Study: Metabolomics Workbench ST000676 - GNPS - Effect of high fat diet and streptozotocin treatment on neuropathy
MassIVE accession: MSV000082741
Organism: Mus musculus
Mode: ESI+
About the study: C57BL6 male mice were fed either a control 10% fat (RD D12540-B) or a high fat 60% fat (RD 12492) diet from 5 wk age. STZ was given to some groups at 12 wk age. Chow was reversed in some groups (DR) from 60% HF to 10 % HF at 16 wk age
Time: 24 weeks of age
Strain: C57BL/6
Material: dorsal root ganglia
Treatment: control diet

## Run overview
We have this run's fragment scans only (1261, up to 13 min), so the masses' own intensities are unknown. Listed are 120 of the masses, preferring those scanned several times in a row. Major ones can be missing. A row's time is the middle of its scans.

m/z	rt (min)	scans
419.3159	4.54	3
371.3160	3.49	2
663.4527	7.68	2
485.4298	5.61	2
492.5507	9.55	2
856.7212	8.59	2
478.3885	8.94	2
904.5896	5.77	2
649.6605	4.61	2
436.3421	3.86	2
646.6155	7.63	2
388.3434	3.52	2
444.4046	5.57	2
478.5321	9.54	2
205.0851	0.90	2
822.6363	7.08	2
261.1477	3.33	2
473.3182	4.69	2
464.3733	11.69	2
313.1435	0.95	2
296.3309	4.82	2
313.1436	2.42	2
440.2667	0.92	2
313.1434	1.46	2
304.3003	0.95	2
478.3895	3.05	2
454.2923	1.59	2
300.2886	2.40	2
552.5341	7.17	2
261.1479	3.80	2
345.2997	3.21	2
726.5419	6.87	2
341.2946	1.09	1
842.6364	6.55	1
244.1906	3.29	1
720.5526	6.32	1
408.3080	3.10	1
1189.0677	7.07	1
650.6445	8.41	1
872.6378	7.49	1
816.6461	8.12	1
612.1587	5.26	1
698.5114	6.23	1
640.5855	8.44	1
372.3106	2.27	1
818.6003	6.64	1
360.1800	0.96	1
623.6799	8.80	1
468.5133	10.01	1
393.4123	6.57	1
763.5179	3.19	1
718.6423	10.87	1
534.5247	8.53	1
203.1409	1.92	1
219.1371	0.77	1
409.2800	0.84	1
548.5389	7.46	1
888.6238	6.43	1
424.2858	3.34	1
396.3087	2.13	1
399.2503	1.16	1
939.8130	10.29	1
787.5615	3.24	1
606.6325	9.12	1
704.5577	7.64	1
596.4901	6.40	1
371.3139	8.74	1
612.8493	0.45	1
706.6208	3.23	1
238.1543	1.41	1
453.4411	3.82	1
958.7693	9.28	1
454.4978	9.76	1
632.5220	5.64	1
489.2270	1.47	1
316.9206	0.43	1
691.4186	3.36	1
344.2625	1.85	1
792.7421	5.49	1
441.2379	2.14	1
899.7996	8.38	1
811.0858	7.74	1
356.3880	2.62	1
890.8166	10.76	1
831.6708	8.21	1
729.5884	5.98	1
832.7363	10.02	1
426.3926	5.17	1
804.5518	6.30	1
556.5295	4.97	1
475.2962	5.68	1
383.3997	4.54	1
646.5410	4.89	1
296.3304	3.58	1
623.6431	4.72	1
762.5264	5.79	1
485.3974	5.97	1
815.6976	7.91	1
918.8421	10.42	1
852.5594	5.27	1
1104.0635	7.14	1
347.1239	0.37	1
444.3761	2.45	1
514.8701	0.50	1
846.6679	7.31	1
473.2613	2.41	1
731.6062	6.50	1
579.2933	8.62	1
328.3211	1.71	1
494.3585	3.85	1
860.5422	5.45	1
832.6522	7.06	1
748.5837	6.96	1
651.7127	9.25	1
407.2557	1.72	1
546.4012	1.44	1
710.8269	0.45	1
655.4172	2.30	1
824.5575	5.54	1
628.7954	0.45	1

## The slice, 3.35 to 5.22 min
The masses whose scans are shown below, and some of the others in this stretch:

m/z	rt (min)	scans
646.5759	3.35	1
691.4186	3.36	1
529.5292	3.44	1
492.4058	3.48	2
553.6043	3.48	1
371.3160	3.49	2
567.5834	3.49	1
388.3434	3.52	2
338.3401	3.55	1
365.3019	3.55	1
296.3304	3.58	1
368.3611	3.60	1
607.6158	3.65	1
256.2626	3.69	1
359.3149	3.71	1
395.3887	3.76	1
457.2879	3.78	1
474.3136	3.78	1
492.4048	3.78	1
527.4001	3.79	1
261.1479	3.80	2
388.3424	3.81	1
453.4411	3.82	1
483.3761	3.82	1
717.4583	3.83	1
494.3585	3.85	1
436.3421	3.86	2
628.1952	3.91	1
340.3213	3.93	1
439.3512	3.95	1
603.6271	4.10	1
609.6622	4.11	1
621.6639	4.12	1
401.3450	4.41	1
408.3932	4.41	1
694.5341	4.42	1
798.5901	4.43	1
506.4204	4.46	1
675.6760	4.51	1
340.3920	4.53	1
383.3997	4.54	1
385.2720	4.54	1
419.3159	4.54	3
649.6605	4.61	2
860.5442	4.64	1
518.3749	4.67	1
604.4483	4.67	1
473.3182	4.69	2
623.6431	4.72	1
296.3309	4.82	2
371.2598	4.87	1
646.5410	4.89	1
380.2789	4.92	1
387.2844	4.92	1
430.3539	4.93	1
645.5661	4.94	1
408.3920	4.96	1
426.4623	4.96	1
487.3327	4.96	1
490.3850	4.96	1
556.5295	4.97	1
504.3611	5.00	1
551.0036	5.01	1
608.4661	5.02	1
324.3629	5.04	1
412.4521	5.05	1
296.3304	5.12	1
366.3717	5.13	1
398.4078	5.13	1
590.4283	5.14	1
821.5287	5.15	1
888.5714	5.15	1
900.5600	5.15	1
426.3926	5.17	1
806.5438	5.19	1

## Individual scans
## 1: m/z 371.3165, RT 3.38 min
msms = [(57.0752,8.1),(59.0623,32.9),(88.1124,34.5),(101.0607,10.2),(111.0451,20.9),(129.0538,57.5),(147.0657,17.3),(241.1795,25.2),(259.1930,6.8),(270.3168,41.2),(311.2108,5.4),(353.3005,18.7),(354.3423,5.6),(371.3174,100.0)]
Likely formula C22H42O4 ([M+H]+, ion C22H43O4+).

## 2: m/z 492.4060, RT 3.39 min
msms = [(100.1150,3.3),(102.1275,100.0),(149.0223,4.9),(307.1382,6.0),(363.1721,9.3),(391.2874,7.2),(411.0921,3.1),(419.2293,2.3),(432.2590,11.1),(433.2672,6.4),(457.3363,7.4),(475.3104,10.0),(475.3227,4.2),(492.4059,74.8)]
Tentative composition C30H54NO4+. This scan alone may not settle the call. (p = 0.79).
Peak assignments: 492.4059 precursor; 149.0223 C8H5O3+

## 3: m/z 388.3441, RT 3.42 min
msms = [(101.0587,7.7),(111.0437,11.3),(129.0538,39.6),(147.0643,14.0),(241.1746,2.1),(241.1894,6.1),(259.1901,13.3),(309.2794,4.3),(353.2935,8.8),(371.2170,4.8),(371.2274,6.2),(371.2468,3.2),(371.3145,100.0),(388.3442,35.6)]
Appears at about the same time as scan 1, and the two masses fit one molecule, C22H42O4, as [M+H]+ there and [M+NH4]+ here. [M+NH4]+ of C22H42O4, probably Di(2-ethylhexyl) adipate, CCCCC(CC)COC(=O)CCCCC(=O)OCC(CC)CCCC. (p = 0.83).
Structure candidates for C22H42O4 [M+NH4]+, most likely first: Di(2-ethylhexyl) adipate, CCCCC(CC)COC(=O)CCCCC(=O)OCC(CC)CCCC 0.83; Dioctyl adipate, CCCCCCCCOC(=O)CCCCC(=O)OCCCCCCCC 0.07; other 0.10
Peak assignments: 388.3442 precursor; 371.3145 C22H43O4+; 309.2794 C20H37O2+; 259.1901 C14H27O4+ (piece *OC(=O)CCCCC(=O)OCC(CC)CCCC); 147.0643 C6H11O4+; 129.0538 C6H9O3+; 111.0437 C6H7O2+; 101.0587 C5H9O2+

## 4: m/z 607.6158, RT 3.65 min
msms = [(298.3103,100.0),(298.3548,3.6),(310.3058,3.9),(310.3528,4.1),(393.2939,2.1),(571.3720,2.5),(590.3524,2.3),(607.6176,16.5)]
[M+H]+ of C39H78N2O2; a weak lead is N-[(nonadecanoylamino)methyl]nonadecanamide, CCCCCCCCCCCCCCCCCCC(=O)NCNC(=O)CCCCCCCCCCCCCCCCCC or something close to it. (p = 0.51).
Structure candidates for C39H78N2O2 [M+H]+, most likely first: N-[(nonadecanoylamino)methyl]nonadecanamide, CCCCCCCCCCCCCCCCCCC(=O)NCNC(=O)CCCCCCCCCCCCCCCCCC 0.41; CCCCCCCCCCCCCCCCCC(=O)N(C)CN(C)C(=O)CCCCCCCCCCCCCCCCC (in silico) 0.04; other 0.55
Peak assignments: 607.6176 precursor; 298.3103 C19H40NO+

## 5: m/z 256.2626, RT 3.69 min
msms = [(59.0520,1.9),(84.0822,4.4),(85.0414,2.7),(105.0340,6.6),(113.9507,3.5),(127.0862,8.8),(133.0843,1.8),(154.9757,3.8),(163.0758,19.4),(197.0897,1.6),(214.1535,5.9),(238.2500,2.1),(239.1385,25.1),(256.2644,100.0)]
Tentative composition C16H34NO+.

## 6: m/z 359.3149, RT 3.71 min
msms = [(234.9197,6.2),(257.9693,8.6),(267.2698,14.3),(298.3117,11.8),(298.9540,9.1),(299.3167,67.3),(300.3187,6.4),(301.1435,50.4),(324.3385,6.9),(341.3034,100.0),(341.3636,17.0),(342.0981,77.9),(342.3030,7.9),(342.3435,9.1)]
A weak lead: MG 18:0, C21H42O4, [M+H]+.

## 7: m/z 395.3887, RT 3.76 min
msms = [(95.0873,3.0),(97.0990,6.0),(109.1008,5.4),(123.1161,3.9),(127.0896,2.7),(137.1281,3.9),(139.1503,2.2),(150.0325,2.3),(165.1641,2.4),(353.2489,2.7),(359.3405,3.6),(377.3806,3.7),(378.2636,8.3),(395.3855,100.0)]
Tentative composition C26H51O2+. This scan alone may not settle the call.

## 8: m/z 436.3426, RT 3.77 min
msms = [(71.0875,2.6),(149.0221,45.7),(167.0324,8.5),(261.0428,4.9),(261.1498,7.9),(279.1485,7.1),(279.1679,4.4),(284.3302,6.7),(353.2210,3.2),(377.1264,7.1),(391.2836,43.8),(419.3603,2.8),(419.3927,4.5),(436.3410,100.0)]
Tentative composition C26H46NO4+. This scan alone may not settle the call.

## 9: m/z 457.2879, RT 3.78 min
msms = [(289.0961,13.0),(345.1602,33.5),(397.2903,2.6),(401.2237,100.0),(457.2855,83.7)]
Likely formula C28H41O3P ([M+H]+, ion C28H42O3P+). (p = 0.71).
Structure candidates for C28H41O3P [M+H]+, most likely first: CC(C)(C)c1cc(C(C)(C)C)c2op(O)oc3c(C(C)(C)C)cc(C(C)(C)C)cc3c2c1 0.27; other 0.73
Peak assignments: 457.2855 precursor; 401.2237 C24H34O3P+; 345.1602 C20H26O3P+

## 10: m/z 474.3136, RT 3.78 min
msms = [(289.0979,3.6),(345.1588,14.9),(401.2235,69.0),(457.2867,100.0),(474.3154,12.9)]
Appears at about the same time as scan 9, and together they fit one molecule, C28H41O3P, as [M+H]+ there and [M+NH4]+ here. That would make the ion C28H45NO3P+.
Peak assignments: 474.3154 precursor; 457.2867 C28H42O3P+; 401.2235 C24H34O3P+

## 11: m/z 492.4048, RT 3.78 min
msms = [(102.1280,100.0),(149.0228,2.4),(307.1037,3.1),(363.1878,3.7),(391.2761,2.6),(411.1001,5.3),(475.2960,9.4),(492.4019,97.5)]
Tentative composition C30H54NO4+. This scan alone may not settle the call. (p = 0.71).
Peak assignments: 492.4019 precursor; 102.1280 C6H16N+

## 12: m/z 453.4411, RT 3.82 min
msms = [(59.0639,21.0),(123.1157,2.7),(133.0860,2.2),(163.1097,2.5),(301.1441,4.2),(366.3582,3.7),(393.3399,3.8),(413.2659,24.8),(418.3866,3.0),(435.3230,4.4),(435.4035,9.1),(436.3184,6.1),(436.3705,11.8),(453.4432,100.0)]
Tentative composition C28H57N2O2+. This ion alone may not settle the call.

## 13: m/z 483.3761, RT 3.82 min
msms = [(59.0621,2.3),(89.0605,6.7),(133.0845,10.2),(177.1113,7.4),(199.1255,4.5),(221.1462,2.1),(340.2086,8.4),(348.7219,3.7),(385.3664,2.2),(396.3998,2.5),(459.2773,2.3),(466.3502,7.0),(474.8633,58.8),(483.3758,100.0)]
Mass differences fit NH3 to 466.3502. By mass alone: 89.0605 C4H9O2+. No confident formula. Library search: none.

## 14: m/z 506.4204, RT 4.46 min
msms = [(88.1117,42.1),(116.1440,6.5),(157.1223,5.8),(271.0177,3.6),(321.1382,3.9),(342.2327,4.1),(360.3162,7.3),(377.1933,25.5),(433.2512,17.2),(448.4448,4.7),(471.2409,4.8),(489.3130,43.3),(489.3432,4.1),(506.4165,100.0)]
By mass alone: 116.1440 C7H18N+, 88.1117 C5H14N+. No confident formula. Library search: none.

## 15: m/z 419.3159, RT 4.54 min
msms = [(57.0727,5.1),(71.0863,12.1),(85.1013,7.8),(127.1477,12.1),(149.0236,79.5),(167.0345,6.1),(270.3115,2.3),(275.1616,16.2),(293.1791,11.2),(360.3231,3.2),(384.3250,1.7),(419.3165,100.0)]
Likely Diisononyl phthalate, CC(C)CCCCCCOC(=O)c1ccccc1C(=O)OCCCCCCC(C)C or a close isomer (C26H42O4, [M+H]+). (p = 0.76). Likely class: Benzene and substituted derivatives.
Peak assignments: 419.3165 precursor; 167.0345 C8H7O4+; 149.0236 C8H5O3+; 127.1477 C9H19+; 85.1013 C6H13+; 71.0863 C5H11+

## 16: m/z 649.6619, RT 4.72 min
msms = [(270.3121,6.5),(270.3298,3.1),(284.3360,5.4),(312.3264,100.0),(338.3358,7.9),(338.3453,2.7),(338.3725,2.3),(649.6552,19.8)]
Likely N-[1-(icosanoylamino)ethyl]icosanamide, CCCCCCCCCCCCCCCCCCCC(=O)NC(C)NC(=O)CCCCCCCCCCCCCCCCCCC or a close isomer (C42H84N2O2, [M+H]+). (p = 0.72). Likely class: Fatty Acyls.
Peak assignments: 649.6552 precursor; 312.3264 C20H42NO+

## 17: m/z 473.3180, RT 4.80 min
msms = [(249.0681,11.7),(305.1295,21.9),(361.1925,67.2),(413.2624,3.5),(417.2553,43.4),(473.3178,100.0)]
Tentative composition C29H46O3P+. (p = 0.72). Likely class: Benzene and substituted derivatives.
Peak assignments: 473.3178 precursor; 417.2553 C25H38O3P+; 361.1925 C21H30O3P+; 305.1295 C17H22O3P+

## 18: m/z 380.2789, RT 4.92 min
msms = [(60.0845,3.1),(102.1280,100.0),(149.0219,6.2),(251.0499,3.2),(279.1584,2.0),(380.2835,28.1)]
By mass alone: 102.1280 C6H16N+. Tentative formulas, best first: C22H38NO4+, score 0.68. Top candidate: [M+H]+ of C22H37NO4. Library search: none.

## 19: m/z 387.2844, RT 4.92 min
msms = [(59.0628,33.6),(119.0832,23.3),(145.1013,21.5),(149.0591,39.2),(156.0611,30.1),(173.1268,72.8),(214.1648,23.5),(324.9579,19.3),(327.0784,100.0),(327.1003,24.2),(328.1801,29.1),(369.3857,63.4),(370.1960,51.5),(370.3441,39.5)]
By mass alone: 145.1013 C11H13+. No confident formula. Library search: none.

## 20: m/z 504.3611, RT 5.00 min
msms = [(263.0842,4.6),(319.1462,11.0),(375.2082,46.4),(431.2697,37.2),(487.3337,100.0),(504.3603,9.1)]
Mass differences fit NH3 to 487.3337. Tentative formulas, best first: C29H50N3O2S+, score 0.26. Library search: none.

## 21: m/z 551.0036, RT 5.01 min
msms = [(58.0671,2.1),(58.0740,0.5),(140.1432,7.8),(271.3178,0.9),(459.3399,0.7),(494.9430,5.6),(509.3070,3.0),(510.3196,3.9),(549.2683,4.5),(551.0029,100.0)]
Mass differences fit C4H8 to 494.9430. By mass alone: 140.1432 C9H18N+. No confident formula. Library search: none.

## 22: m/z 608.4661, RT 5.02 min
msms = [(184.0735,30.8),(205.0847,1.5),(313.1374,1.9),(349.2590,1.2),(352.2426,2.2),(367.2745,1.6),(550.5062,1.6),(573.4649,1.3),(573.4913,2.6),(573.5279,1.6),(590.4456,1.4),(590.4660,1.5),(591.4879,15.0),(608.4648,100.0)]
Probably LPC 24:0, C32H66NO7P, as [M+H]+. This scan alone may not settle the call. (p = 0.83).
Peak assignments: 608.4648 precursor; 205.0847 C12H13O3+; 184.0735 C5H15NO4P+

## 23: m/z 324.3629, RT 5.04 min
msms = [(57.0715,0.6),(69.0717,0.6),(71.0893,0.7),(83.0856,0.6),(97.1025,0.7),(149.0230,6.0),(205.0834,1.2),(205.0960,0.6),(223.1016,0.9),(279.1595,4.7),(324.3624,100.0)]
Tentative composition C22H46N+. The call may need more than this one scan.

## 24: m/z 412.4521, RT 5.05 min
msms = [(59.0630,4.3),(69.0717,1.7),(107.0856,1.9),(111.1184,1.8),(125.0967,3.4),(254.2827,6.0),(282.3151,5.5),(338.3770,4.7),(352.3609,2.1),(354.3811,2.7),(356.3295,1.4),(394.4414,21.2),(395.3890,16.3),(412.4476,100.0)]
Mass differences fit H2O to 394.4414. By mass alone: 125.0967 C8H13O+, 107.0856 C8H11+. No confident formula. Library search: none.

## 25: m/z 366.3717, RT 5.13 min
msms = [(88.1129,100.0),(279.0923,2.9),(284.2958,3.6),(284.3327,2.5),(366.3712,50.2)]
[M+H]+ of C24H47NO; a weak lead is N-pentylnonadec-9-enamide, CCCCCCCCCC=CCCCCCCCC(=O)NCCCCC or something close to it. (p = 0.51).
Structure candidates for C24H47NO [M+H]+, most likely first: N-pentylnonadec-9-enamide, CCCCCCCCCC=CCCCCCCCC(=O)NCCCCC 0.16; other 0.84
Peak assignments: 366.3712 precursor; 88.1129 C5H14N+

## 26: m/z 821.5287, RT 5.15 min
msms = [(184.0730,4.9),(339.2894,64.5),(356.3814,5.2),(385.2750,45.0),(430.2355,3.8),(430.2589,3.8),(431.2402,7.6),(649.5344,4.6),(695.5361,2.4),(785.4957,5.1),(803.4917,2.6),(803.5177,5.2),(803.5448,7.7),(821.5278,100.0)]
Tentative composition C46H78O10P+.
Peak assignments: 821.5278 precursor; 803.5177 C46H76O9P+; 649.5344 C40H74O4P+; 385.2750 C25H37O3+; 339.2894 C21H39O3+

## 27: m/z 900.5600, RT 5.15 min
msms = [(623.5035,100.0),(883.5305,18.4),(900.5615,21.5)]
Likely formula C47H79O13P ([M+NH4]+, ion C47H83NO13P+). (p = 0.90).
Peak assignments: 900.5615 precursor; 883.5305 C47H80O13P+

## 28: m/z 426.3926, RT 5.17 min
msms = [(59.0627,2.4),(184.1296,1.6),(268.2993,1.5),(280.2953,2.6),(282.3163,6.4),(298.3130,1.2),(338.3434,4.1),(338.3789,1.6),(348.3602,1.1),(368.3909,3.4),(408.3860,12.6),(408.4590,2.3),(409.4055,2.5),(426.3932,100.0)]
Tentative composition C26H52NO3+. This scan alone may not settle the call.

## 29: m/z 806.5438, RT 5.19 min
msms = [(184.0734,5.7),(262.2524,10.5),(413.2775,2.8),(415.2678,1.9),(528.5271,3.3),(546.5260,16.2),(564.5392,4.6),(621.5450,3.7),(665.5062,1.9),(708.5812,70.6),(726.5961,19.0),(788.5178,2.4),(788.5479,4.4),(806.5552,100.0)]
A weak lead: SHexCer 36:2;O2, C42H79NO11S, [M+H]+. (p = 0.51).
Peak assignments: 708.5812 C42H78NO7+; 621.5450 C39H73O5+; 546.5260 C36H68NO2+; 262.2524 C18H32N+

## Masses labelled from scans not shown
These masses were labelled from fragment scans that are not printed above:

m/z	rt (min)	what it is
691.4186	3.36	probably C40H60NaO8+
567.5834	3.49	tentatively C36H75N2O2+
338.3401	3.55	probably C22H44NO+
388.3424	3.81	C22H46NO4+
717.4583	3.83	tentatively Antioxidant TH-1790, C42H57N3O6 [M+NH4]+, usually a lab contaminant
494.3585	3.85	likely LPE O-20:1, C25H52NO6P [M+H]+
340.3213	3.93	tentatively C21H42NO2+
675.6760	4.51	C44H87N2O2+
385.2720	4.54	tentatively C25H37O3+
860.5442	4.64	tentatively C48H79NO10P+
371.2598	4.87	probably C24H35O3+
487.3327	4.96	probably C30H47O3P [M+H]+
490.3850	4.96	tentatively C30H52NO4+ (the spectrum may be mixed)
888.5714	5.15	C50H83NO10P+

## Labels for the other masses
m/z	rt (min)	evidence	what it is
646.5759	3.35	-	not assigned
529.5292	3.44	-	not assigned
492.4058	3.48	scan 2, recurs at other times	tentatively C30H54NO4+ (perhaps background, or a peak's tail)
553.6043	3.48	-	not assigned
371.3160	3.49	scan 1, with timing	probably [M+H]+ of the molecule that gives 388.3434 (likely Di(2-ethylhexyl) adipate), usually a lab contaminant
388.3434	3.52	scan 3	likely Di(2-ethylhexyl) adipate, C22H42O4 [M+NH4]+, usually a lab contaminant
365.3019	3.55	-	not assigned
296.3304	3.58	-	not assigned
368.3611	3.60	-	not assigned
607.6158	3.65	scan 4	tentatively N-[(nonadecanoylamino)methyl]nonadecanamide or an isomer, C39H78N2O2 [M+H]+, usually a lab contaminant
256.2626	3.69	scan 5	tentatively C16H34NO+
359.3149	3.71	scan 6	tentatively MG 18:0, C21H42O4 [M+H]+
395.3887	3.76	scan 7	tentatively C26H51O2+
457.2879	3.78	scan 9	probably C28H41O3P [M+H]+
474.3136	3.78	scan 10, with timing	probably [M+NH4]+ of the molecule that gives 457.2879 (C28H41O3P)
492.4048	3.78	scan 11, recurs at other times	tentatively C30H54NO4+ (perhaps background, or a peak's tail)
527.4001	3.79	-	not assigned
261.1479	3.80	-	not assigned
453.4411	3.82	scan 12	tentatively C28H57N2O2+
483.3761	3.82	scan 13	not assigned
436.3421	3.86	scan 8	tentatively C26H46NO4+
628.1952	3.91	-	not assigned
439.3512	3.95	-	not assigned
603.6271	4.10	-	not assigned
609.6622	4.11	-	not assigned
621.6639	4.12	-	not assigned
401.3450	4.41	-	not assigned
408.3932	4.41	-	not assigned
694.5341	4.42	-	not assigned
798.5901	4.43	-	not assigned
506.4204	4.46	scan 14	not assigned
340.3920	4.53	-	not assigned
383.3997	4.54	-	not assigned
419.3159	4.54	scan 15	likely Diisononyl phthalate or an isomer, C26H42O4 [M+H]+, usually a lab contaminant
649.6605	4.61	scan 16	likely N-[1-(icosanoylamino)ethyl]icosanamide or an isomer, C42H84N2O2 [M+H]+
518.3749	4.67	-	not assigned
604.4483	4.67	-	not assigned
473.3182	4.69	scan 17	tentatively C29H46O3P+
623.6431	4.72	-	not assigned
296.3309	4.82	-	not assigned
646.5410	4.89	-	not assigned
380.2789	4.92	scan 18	not assigned
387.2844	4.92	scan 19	not assigned
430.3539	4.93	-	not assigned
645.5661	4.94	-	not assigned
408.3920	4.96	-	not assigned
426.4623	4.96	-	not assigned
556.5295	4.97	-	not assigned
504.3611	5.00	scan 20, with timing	probably [M+NH4]+ of the molecule that gives 487.3327 (C30H47O3P)
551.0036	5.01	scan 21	not assigned
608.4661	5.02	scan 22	likely LPC 24:0, C32H66NO7P [M+H]+
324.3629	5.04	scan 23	tentatively C22H46N+
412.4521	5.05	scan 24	not assigned
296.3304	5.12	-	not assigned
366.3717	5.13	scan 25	tentatively N-pentylnonadec-9-enamide or an isomer, C24H47NO [M+H]+
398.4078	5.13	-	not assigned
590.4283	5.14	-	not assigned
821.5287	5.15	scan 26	tentatively C46H78O10P+
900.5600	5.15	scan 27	probably C47H79O13P [M+NH4]+
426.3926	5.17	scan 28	tentatively C26H52NO3+
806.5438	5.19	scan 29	tentatively SHexCer 36:2;O2, C42H79NO11S [M+H]+

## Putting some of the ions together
- At 3.52 min, 2 masses probably come from one molecule, likely Di(2-ethylhexyl) adipate (C22H42O4), usually a lab contaminant: 388.3434 [M+NH4]+ and 371.3160 [M+H]+.
- At 3.78 min, 2 masses probably come from one molecule, C28H41O3P: 457.2879 [M+H]+ and 474.3136 [M+NH4]+.
- At 4.96 min, 2 masses probably come from one molecule, C30H47O3P: 487.3327 [M+H]+ and 504.3611 [M+NH4]+.